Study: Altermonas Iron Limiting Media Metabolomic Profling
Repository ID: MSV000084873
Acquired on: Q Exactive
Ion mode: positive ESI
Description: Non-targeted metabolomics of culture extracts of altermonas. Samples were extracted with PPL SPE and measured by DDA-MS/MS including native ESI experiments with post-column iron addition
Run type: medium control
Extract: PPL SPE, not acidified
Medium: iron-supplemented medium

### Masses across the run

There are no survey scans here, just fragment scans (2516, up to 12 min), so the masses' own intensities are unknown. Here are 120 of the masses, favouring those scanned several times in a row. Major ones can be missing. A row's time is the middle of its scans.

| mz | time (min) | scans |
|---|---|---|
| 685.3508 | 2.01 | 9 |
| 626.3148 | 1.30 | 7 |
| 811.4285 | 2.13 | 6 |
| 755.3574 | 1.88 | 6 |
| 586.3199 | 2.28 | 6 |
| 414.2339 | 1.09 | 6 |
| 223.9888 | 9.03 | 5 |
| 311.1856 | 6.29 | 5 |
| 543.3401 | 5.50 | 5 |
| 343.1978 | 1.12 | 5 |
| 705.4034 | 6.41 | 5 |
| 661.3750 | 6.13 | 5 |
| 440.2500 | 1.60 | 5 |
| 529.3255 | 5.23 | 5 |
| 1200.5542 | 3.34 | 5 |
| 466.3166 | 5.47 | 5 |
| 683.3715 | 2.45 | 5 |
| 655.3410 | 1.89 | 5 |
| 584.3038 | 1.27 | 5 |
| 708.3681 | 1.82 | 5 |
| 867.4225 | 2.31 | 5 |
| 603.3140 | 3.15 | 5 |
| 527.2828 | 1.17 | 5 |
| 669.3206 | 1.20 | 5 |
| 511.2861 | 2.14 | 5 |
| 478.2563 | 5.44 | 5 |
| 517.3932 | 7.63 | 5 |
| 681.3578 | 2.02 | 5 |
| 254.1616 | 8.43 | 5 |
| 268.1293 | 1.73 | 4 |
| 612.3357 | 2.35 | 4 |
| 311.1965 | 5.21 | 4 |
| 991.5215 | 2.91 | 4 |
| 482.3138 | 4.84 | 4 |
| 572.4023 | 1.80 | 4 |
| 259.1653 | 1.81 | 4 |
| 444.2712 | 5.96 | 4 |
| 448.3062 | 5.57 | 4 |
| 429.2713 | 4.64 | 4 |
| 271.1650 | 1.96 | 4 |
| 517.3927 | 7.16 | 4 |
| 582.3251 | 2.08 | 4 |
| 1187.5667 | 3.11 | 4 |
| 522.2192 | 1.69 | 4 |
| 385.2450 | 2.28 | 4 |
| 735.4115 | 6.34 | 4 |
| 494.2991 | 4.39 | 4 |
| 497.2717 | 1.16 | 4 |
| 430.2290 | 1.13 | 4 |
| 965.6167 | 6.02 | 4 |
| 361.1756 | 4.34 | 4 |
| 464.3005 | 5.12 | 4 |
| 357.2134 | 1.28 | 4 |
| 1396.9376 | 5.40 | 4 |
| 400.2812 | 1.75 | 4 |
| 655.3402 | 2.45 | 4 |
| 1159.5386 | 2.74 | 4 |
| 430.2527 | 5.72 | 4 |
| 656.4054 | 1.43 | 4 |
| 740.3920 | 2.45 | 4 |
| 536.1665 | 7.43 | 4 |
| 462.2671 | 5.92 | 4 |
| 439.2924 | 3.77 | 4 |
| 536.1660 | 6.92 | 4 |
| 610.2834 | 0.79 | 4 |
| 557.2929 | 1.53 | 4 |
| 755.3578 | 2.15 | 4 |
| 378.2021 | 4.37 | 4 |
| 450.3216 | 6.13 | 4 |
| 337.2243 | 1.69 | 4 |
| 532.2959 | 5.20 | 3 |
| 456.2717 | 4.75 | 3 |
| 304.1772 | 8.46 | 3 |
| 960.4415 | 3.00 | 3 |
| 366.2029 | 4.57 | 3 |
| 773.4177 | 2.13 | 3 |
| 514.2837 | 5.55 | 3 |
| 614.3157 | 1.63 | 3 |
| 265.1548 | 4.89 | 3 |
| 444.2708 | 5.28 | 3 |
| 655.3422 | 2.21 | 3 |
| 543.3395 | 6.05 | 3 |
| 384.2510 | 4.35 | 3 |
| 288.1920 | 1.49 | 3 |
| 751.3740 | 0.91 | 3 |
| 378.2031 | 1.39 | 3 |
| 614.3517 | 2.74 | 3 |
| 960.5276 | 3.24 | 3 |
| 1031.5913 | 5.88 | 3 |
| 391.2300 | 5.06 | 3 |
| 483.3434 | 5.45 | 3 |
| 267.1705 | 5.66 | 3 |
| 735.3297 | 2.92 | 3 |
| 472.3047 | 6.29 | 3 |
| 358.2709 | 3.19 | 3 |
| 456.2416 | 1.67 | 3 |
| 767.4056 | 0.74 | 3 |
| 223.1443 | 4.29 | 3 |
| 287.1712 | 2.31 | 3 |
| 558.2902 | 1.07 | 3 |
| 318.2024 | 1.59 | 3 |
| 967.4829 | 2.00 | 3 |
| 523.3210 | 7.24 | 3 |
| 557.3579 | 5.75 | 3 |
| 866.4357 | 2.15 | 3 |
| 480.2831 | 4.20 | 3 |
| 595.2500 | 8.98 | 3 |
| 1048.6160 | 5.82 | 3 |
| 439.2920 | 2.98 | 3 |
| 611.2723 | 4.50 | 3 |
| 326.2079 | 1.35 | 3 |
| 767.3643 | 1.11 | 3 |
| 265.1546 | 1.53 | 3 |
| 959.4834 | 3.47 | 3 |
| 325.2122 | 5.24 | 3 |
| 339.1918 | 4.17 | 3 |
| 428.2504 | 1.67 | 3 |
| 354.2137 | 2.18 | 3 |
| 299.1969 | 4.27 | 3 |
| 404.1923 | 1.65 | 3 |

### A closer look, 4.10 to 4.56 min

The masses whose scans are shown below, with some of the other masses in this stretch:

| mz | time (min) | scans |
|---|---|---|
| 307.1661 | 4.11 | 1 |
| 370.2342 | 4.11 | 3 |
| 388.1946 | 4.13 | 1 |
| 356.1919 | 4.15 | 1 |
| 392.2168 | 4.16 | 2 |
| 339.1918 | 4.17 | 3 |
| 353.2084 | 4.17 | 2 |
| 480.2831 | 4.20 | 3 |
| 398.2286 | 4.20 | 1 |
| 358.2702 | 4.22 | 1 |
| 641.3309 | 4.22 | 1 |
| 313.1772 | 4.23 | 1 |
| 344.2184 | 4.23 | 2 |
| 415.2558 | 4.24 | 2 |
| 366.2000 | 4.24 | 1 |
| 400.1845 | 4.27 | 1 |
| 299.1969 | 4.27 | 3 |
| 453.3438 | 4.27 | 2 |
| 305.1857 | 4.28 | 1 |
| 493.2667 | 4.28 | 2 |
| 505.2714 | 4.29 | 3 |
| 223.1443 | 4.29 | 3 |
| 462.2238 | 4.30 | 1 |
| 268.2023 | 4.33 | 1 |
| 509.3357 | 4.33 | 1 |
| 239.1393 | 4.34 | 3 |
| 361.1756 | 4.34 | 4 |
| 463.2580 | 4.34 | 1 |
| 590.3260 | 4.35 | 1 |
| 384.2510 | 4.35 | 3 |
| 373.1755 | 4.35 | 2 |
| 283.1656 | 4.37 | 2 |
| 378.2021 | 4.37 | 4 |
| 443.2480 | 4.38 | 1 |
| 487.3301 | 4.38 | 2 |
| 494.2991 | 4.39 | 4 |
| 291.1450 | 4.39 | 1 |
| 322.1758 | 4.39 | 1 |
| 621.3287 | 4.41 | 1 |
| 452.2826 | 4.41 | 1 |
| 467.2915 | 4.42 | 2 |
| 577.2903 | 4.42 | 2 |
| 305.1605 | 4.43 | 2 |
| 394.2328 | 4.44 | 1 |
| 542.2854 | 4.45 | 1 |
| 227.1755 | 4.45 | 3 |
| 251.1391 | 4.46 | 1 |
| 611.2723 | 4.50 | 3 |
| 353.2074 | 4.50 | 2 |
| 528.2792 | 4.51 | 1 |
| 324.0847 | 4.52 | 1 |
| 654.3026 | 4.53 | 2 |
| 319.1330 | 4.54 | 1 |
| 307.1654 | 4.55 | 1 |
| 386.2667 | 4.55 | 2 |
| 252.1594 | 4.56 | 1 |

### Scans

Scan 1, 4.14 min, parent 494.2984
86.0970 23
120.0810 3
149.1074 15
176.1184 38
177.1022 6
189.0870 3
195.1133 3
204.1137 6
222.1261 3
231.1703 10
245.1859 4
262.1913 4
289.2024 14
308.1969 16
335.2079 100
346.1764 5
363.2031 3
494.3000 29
Low-mass fragments fit 149.1074 C9H13N2+, 86.0970 C5H12N+. Ranked ion formulas (unconfirmed): C24H40N5O6+, score 0.29. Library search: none.

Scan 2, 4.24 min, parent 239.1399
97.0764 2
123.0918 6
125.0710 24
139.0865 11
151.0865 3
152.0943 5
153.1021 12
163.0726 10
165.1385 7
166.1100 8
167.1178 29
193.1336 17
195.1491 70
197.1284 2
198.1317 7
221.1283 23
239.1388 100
Ion formula probably C12H19N2O3+. (p = 0.68).
Fragment ions:
123.0918: C7H11N2+
125.0710: C6H9N2O+
139.0865: C7H11N2O+
151.0865: C8H11N2O+ (loss of C4H8O2)
153.1021: C8H13N2O+ (loss of C4H6O2)
165.1385: C10H17N2+ (loss of C2H2O3)
166.1100: C9H14N2O+•
167.1178: C9H15N2O+ (loss of C3H4O2)
193.1336: C11H17N2O+ (loss of CH2O2)
195.1491: C11H19N2O+ (loss of CO2)
221.1283: C12H17N2O2+ (loss of H2O)
239.1388: C12H19N2O3+ (precursor)

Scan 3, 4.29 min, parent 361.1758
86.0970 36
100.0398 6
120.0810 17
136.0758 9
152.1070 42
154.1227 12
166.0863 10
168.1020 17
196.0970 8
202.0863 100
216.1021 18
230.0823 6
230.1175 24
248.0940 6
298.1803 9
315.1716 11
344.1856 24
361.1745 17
Ion formula probably C19H25N2O5+. (p = 0.65).
Fragment ions:
86.0970: C5H12N+
100.0398: C4H6NO2+
120.0810: C8H10N+
136.0758: C8H10NO+
152.1070: C9H14NO+
154.1227: C9H16NO+
166.0863: C9H12NO2+
168.1020: C9H14NO2+
196.0970: C10H14NO3+
202.0863: C12H12NO2+
216.1021: C13H14NO2+
230.0823: C13H12NO3+
230.1175: C14H16NO2+
315.1716: C18H23N2O3+ (loss of CH2O2)
361.1745: C19H25N2O5+ (precursor)

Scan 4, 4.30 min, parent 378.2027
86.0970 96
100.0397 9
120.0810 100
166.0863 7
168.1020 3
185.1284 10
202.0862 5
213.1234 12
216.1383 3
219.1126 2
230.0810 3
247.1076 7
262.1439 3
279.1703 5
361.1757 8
C19H28N3O5+; most likely C19H27N3O5 as [M+H]+. No structure assigned. (p = 0.98).
Fragment ions:
86.0970: C5H12N+
100.0397: C4H6NO2+
120.0810: C8H10N+
166.0863: C9H12NO2+
185.1284: C9H17N2O2+
202.0862: C12H12NO2+
213.1234: C10H17N2O3+
247.1076: C13H15N2O3+
279.1703: C15H23N2O3+ (loss of C4H5NO2)
361.1757: C19H25N2O5+ (loss of NH3)

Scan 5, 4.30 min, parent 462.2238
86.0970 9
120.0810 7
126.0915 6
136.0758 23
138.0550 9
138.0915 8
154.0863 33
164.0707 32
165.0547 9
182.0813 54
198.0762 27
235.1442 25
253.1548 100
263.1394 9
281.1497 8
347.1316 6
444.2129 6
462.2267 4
Ranked ion formulas (unconfirmed): C23H32N3O7+, score 0.85. Top candidate: [M+H]+ of C23H31N3O7. Assuming C23H32N3O7+: fragments: 444.2129 C23H30N3O6+, 281.1497 C14H21N2O4+, 263.1394 C14H19N2O3+, 253.1548 C13H21N2O3+, 235.1442 C13H19N2O2+, 198.0762 C9H12NO4+, 182.0813 C9H12NO3+, 165.0547 C9H9O3+, 164.0707 C9H10NO2+, 154.0863 C8H12NO2+, 138.0915 C8H12NO+, 138.0550 C7H8NO2+, 136.0758 C8H10NO+, 126.0915 C7H12NO+, 120.0810 C8H10N+, 86.0970 C5H12N+. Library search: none.

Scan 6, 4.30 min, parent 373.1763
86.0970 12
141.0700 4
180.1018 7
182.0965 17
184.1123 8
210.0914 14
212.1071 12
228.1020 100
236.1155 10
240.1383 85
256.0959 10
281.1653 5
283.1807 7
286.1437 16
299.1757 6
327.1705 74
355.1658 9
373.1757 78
C20H25N2O5+; most likely C20H24N2O5 as [M+H]+. No structure assigned. (p = 0.86). Likely class: Carboxylic acids and derivatives.
Fragment ions:
86.0970: C5H12N+
180.1018: C10H14NO2+
182.0965: C13H12N+
184.1123: C13H14N+
210.0914: C14H12NO+
212.1071: C14H14NO+
228.1020: C14H14NO2+
240.1383: C16H18NO+
256.0959: C15H14NO3+
281.1653: C18H21N2O+ (loss of C2H4O4)
283.1807: C18H23N2O+ (loss of C2H2O4)
286.1437: C17H20NO3+ (loss of C3H5NO2)
299.1757: C18H23N2O2+ (loss of C2H2O3)
327.1705: C19H23N2O3+ (loss of CH2O2)
355.1658: C20H23N2O4+ (loss of H2O)
373.1757: C20H25N2O5+ (precursor)

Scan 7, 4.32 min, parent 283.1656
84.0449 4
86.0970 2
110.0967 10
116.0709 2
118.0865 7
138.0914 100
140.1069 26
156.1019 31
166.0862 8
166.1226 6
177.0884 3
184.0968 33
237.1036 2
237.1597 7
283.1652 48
Ion formula probably C14H23N2O4+. This scan alone may not settle the call. (p = 0.86).
Fragment ions:
84.0449: C4H6NO+
110.0967: C7H12N+
118.0865: C5H12NO2+
138.0914: C8H12NO+
140.1069: C8H14NO+
156.1019: C8H14NO2+
166.0862: C9H12NO2+
166.1226: C10H16NO+
184.0968: C9H14NO3+ (loss of C5H9NO)
237.1597: C13H21N2O2+ (loss of CH2O2)
283.1652: C14H23N2O4+ (precursor)

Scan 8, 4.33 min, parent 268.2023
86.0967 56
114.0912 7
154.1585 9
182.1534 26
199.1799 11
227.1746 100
Composition C14H26N3O2+; not identified further. This ion alone may not settle the call. (p = 0.92).
Fragment ions:
86.0967: C5H12N+
114.0912: C6H12NO+
154.1585: C10H20N+
182.1534: C11H20NO+ (loss of C3H6N2O)
199.1799: C11H23N2O+ (loss of C3H3NO)
227.1746: C12H23N2O2+ (loss of C2H3N)

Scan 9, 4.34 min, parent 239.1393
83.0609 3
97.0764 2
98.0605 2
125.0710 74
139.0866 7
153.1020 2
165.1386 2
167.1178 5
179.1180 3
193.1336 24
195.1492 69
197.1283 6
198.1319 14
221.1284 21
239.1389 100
Ion formula probably C12H19N2O3+. (p = 0.68).
Fragment ions:
83.0609: C4H7N2+
125.0710: C6H9N2O+
139.0866: C7H11N2O+
167.1178: C9H15N2O+ (loss of C3H4O2)
193.1336: C11H17N2O+ (loss of CH2O2)
195.1492: C11H19N2O+ (loss of CO2)
197.1283: C10H17N2O2+ (loss of C2H2O)
221.1284: C12H17N2O2+ (loss of H2O)
239.1389: C12H19N2O3+ (precursor)

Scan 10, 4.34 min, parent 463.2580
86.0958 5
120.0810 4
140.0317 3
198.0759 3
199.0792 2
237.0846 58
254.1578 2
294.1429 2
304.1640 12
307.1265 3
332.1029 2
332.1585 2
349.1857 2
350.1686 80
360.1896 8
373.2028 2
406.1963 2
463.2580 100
Low-mass fragments fit 120.0810 C8H10N+, 86.0958 C5H12N+. Formula: undetermined. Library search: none.

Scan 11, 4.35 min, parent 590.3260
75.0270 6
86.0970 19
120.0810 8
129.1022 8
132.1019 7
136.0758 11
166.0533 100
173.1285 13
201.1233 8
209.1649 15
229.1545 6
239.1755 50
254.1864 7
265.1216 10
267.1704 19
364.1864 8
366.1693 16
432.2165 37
Low-mass fragments fit 173.1285 C8H17N2O2+, 136.0758 C8H10NO+, 132.1019 C6H14NO2+, 129.1022 C6H13N2O+, 120.0810 C8H10N+, 86.0970 C5H12N+. Ranked ion formulas (unconfirmed): C31H48N3O6S+, score 0.31. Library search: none.

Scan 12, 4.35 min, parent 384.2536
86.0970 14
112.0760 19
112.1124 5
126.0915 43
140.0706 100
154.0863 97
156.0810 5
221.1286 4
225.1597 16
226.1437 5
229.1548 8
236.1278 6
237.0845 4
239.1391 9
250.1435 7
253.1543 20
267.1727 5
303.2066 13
Ranked ion formulas (unconfirmed): C24H34NO3+, score 0.72. Top candidate: [M+H]+ of C24H33NO3. Assuming C24H34NO3+: peaks explained: 250.1435 C14H20NO3+, 236.1278 C13H18NO3+, 226.1437 C12H20NO3+, 156.0810 C11H10N+, 154.0863 C8H12NO2+, 140.0706 C7H10NO2+, 126.0915 C7H12NO+, 112.1124 C7H14N+, 112.0760 C6H10NO+, 86.0970 C5H12N+. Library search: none.

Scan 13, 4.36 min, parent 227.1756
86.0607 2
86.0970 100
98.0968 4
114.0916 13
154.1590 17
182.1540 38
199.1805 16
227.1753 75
[M+H]+ of C12H22N2O2; a weak lead is Cyclo(L-leucyl-leucyl), CC(C)CC1NC(=O)C(CC(C)C)NC1=O or something close to it. (p = 0.52). Likely class: Carboxylic acids and derivatives.
Fragment ions:
86.0970: C5H12N+
114.0916: C6H12NO+
154.1590: C10H20N+ (loss of C2H3NO2)
182.1540: C11H20NO+ (loss of CH3NO)
199.1805: C11H23N2O+ (loss of CO)
227.1753: C12H23N2O2+ (precursor)
Structure candidates for C12H22N2O2 [M+H]+, most likely first:
Cyclo(L-leucyl-leucyl), CC(C)CC1NC(=O)C(CC(C)C)NC1=O 0.49
Cyclo-(Leu-Ile), CCC(C)C1N=C(O)C(CC(C)C)N=C1O 0.04
none of these 0.47

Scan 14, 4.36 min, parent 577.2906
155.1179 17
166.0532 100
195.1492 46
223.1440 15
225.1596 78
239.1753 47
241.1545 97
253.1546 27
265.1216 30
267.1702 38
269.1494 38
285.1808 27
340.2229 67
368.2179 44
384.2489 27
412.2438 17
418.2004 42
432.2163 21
Low-mass fragments fit 155.1179 C8H15N2O+. Formula: undetermined. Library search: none.

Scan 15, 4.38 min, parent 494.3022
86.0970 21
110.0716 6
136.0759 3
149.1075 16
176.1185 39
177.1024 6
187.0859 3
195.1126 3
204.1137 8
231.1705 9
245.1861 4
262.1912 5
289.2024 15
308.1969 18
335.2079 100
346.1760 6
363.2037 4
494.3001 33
Low-mass fragments fit 149.1075 C9H13N2+, 86.0970 C5H12N+. Formula: undetermined. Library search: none.

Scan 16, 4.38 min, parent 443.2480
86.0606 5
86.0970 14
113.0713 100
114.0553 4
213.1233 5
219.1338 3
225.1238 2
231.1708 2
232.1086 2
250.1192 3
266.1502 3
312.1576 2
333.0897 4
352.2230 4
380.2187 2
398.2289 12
Low-mass fragments fit 113.0713 C5H9N2O+, 86.0970 C5H12N+. Formula: undetermined. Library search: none.

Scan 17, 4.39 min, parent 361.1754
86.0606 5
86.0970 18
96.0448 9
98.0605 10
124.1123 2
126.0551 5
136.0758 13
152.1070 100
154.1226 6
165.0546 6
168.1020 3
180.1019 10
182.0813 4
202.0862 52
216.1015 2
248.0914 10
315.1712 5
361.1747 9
Appears at about the same time as scan 4, and together they fit one molecule, C19H27N3O5, as [M+H]+ there and [M+H-NH3]+ here. So this ion is probably C19H25N2O5+.
Fragment ions:
86.0606: C4H8NO+
86.0970: C5H12N+
96.0448: C5H6NO+
98.0605: C5H8NO+
126.0551: C6H8NO2+
136.0758: C8H10NO+
152.1070: C9H14NO+
154.1226: C9H16NO+
165.0546: C9H9O3+
180.1019: C10H14NO2+
182.0813: C9H12NO3+
202.0862: C12H12NO2+
248.0914: C13H14NO4+
315.1712: C18H23N2O3+ (loss of CH2O2)
361.1747: C19H25N2O5+ (precursor)

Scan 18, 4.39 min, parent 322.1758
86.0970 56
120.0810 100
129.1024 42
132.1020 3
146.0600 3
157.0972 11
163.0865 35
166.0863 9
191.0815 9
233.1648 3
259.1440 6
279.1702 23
C16H24N3O4+; most likely C16H23N3O4 as [M+H]+. No structure assigned. (p = 1.00). Likely class: Carboxylic acids and derivatives.
Fragment ions:
86.0970: C5H12N+
120.0810: C8H10N+
129.1024: C6H13N2O+
157.0972: C7H13N2O2+
163.0865: C9H11N2O+
166.0863: C9H12NO2+
191.0815: C10H11N2O2+
259.1440: C15H19N2O2+ (loss of CH5NO2)
279.1702: C15H23N2O3+ (loss of HNCO)
Structure candidates for C16H23N3O4 [M+H]+, most likely first:
CC(C)CC(NC(N)=O)C(=O)NC(Cc1ccccc1)C(=O)O (in silico) 0.07
CCC(C)C(NC(N)=O)C(=O)NC(Cc1ccccc1)C(=O)O (in silico) 0.04
none of these 0.89

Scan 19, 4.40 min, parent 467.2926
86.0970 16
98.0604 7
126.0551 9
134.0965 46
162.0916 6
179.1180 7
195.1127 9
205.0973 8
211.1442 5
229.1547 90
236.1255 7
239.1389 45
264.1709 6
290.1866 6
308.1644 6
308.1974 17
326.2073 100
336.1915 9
Low-mass fragments fit 134.0965 C9H12N+, 126.0551 C6H8NO2+, 98.0604 C5H8NO+, 86.0970 C5H12N+. Formula: undetermined. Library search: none.

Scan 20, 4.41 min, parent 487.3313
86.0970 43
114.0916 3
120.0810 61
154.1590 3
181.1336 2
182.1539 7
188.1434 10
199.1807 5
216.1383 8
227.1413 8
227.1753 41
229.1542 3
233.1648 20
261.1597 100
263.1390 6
Low-mass fragments fit 120.0810 C8H10N+, 86.0970 C5H12N+. Formula: undetermined. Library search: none.

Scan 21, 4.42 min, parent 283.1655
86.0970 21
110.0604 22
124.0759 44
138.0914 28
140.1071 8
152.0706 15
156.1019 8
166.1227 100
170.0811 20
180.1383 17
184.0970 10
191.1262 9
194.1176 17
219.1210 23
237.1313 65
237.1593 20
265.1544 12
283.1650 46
Composition C14H23N2O4+; not identified further. (p = 0.99). Likely class: Carboxylic acids and derivatives.
Fragment ions:
86.0970: C5H12N+
110.0604: C6H8NO+
124.0759: C7H10NO+
138.0914: C8H12NO+
140.1071: C8H14NO+
152.0706: C8H10NO2+
156.1019: C8H14NO2+
166.1227: C10H16NO+
170.0811: C8H12NO3+
180.1383: C11H18NO+
184.0970: C9H14NO3+ (loss of C5H9NO)
194.1176: C11H16NO2+ (loss of C3H7NO2)
237.1593: C13H21N2O2+ (loss of CH2O2)
265.1544: C14H21N2O3+ (loss of H2O)
283.1650: C14H23N2O4+ (precursor)

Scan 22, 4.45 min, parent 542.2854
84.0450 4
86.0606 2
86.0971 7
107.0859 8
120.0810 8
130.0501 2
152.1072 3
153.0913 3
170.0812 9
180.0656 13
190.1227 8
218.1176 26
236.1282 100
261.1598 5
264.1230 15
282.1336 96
Low-mass fragments fit 170.0812 C8H12NO3+, 120.0810 C8H10N+, 107.0859 C8H11+, 86.0971 C5H12N+. Ranked ion formulas (unconfirmed): C29H40N3O7+, score 0.08. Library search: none.

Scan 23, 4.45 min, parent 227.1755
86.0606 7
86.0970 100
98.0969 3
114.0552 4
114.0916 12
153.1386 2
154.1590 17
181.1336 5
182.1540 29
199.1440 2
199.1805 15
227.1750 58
[M+H]+ of C12H22N2O2; a weak lead is Cyclo(L-leucyl-leucyl), CC(C)CC1NC(=O)C(CC(C)C)NC1=O or something close to it. (p = 0.52). Likely class: Carboxylic acids and derivatives.
Fragment ions:
86.0606: C4H8NO+
86.0970: C5H12N+
114.0552: C5H8NO2+
114.0916: C6H12NO+
154.1590: C10H20N+ (loss of C2H3NO2)
181.1336: C10H17N2O+ (loss of C2H6O)
182.1540: C11H20NO+ (loss of CH3NO)
199.1805: C11H23N2O+ (loss of CO)
227.1750: C12H23N2O2+ (precursor)
Structure candidates for C12H22N2O2 [M+H]+, most likely first:
Cyclo(L-leucyl-leucyl), CC(C)CC1NC(=O)C(CC(C)C)NC1=O 0.49
Cyclo-(Leu-Ile), CCC(C)C1N=C(O)C(CC(C)C)N=C1O 0.04
none of these 0.47

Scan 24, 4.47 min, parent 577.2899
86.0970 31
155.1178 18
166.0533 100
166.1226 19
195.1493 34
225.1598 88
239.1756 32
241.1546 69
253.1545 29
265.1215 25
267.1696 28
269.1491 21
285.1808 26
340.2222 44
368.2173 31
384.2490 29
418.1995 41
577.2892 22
Low-mass fragments fit 166.1226 C10H16NO+, 155.1178 C8H15N2O+, 86.0970 C5H12N+. Formula: undetermined. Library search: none.

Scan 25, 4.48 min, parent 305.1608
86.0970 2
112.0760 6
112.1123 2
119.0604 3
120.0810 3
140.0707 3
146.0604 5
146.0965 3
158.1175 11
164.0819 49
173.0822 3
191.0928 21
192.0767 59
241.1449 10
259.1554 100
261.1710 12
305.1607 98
Ion formula probably C15H21N4O3+. (p = 0.51).
Fragment ions:
112.0760: C6H10NO+
146.0604: C9H8NO+
158.1175: C8H16NO2+
164.0819: C8H10N3O+
191.0928: C9H11N4O+
192.0767: C9H10N3O2+
241.1449: C14H17N4+ (loss of CH2O2 + H2O)
259.1554: C14H19N4O+ (loss of CH2O2)
261.1710: C14H21N4O+ (loss of CO2)
305.1607: C15H21N4O3+ (precursor)

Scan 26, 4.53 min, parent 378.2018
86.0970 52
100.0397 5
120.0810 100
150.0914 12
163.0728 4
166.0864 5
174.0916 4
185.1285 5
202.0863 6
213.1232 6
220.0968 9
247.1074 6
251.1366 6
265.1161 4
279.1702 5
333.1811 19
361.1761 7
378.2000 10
C19H28N3O5+; most likely C19H27N3O5 as [M+H]+. No structure assigned. (p = 0.95).
Fragment ions:
86.0970: C5H12N+
100.0397: C4H6NO2+
120.0810: C8H10N+
150.0914: C9H12NO+
166.0864: C9H12NO2+
185.1285: C9H17N2O2+
202.0863: C12H12NO2+
213.1232: C10H17N2O3+
220.0968: C12H14NO3+
247.1074: C13H15N2O3+
279.1702: C15H23N2O3+ (loss of C4H5NO2)
333.1811: C18H25N2O4+ (loss of CH3NO)
361.1761: C19H25N2O5+ (loss of NH3)
378.2000: C19H28N3O5+ (precursor)

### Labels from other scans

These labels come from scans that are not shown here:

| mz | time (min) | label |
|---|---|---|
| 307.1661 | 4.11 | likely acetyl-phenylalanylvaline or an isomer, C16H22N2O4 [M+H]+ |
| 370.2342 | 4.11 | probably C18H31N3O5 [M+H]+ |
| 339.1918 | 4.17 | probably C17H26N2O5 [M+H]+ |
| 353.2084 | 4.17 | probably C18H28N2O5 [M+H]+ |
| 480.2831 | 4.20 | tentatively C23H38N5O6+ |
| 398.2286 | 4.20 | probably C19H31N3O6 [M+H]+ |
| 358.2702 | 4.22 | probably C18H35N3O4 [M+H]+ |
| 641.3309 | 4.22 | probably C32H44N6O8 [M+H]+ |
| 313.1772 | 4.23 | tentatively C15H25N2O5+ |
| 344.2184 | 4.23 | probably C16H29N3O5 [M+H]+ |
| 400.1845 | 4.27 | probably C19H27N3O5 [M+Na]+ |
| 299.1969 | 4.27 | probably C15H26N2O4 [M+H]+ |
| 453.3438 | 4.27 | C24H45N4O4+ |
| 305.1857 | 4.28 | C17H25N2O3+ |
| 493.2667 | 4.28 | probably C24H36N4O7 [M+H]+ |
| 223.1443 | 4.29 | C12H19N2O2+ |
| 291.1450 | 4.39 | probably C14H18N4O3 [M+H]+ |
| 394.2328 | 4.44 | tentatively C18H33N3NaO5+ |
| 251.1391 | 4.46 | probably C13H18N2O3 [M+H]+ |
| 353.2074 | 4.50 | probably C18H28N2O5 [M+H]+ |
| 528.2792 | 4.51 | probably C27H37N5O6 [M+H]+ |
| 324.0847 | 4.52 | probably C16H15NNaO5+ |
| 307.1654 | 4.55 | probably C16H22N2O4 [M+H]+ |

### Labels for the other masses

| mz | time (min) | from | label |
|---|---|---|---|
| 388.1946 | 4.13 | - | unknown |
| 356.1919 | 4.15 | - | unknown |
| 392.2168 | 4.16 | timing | probably [M+Na]+ of the molecule that gives 370.2342 (C18H31N3O5) |
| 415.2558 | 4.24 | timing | probably [M+NH4]+ of the molecule that gives 398.2286 (C19H31N3O6) |
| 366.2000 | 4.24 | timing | probably [M+Na]+ of the molecule that gives 344.2184 (C16H29N3O5) |
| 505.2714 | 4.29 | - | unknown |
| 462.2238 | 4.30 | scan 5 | unknown |
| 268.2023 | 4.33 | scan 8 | probably C14H26N3O2+ |
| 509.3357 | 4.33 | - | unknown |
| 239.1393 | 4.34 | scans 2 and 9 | tentatively C12H19N2O3+ |
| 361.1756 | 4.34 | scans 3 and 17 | probably C19H24N2O5 [M+H]+ |
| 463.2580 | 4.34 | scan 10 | unknown |
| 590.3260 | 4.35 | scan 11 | unknown |
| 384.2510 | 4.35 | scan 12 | unknown |
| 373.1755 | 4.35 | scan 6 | probably C20H24N2O5 [M+H]+ |
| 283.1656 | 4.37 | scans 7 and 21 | tentatively C14H23N2O4+ |
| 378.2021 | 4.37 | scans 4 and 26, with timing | probably [M+NH4]+ of the molecule that gives 361.1756 (C19H24N2O5) |
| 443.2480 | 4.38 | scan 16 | unknown |
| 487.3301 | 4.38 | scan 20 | unknown |
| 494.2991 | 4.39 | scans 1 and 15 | unknown |
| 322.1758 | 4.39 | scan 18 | probably C16H23N3O4 [M+H]+ |
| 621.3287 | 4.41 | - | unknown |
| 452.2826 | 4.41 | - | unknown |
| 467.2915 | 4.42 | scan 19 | unknown |
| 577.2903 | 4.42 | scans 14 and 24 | unknown |
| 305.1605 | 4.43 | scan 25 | tentatively C15H21N4O3+ |
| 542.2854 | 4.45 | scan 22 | unknown |
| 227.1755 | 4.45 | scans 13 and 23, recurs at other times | tentatively Cyclo(L-leucyl-leucyl) or an isomer, C12H22N2O2 [M+H]+ (perhaps background, or a peak's tail) |
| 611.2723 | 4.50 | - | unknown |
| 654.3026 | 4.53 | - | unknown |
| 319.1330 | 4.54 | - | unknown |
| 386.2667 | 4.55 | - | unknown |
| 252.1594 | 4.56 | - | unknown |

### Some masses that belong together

- At 4.11 min, 2 masses probably come from one molecule, C18H31N3O5: 370.2342 [M+H]+ and 392.2168 [M+Na]+.
- At 4.20 min, 2 masses probably come from one molecule, C19H31N3O6: 398.2286 [M+H]+ and 415.2558 [M+NH4]+.
- At 4.23 min, 2 masses probably come from one molecule, C16H29N3O5: 344.2184 [M+H]+ and 366.2000 [M+Na]+.
- At 4.34 min, 2 masses probably come from one molecule, C19H24N2O5: 361.1756 [M+H]+ and 378.2021 [M+NH4]+.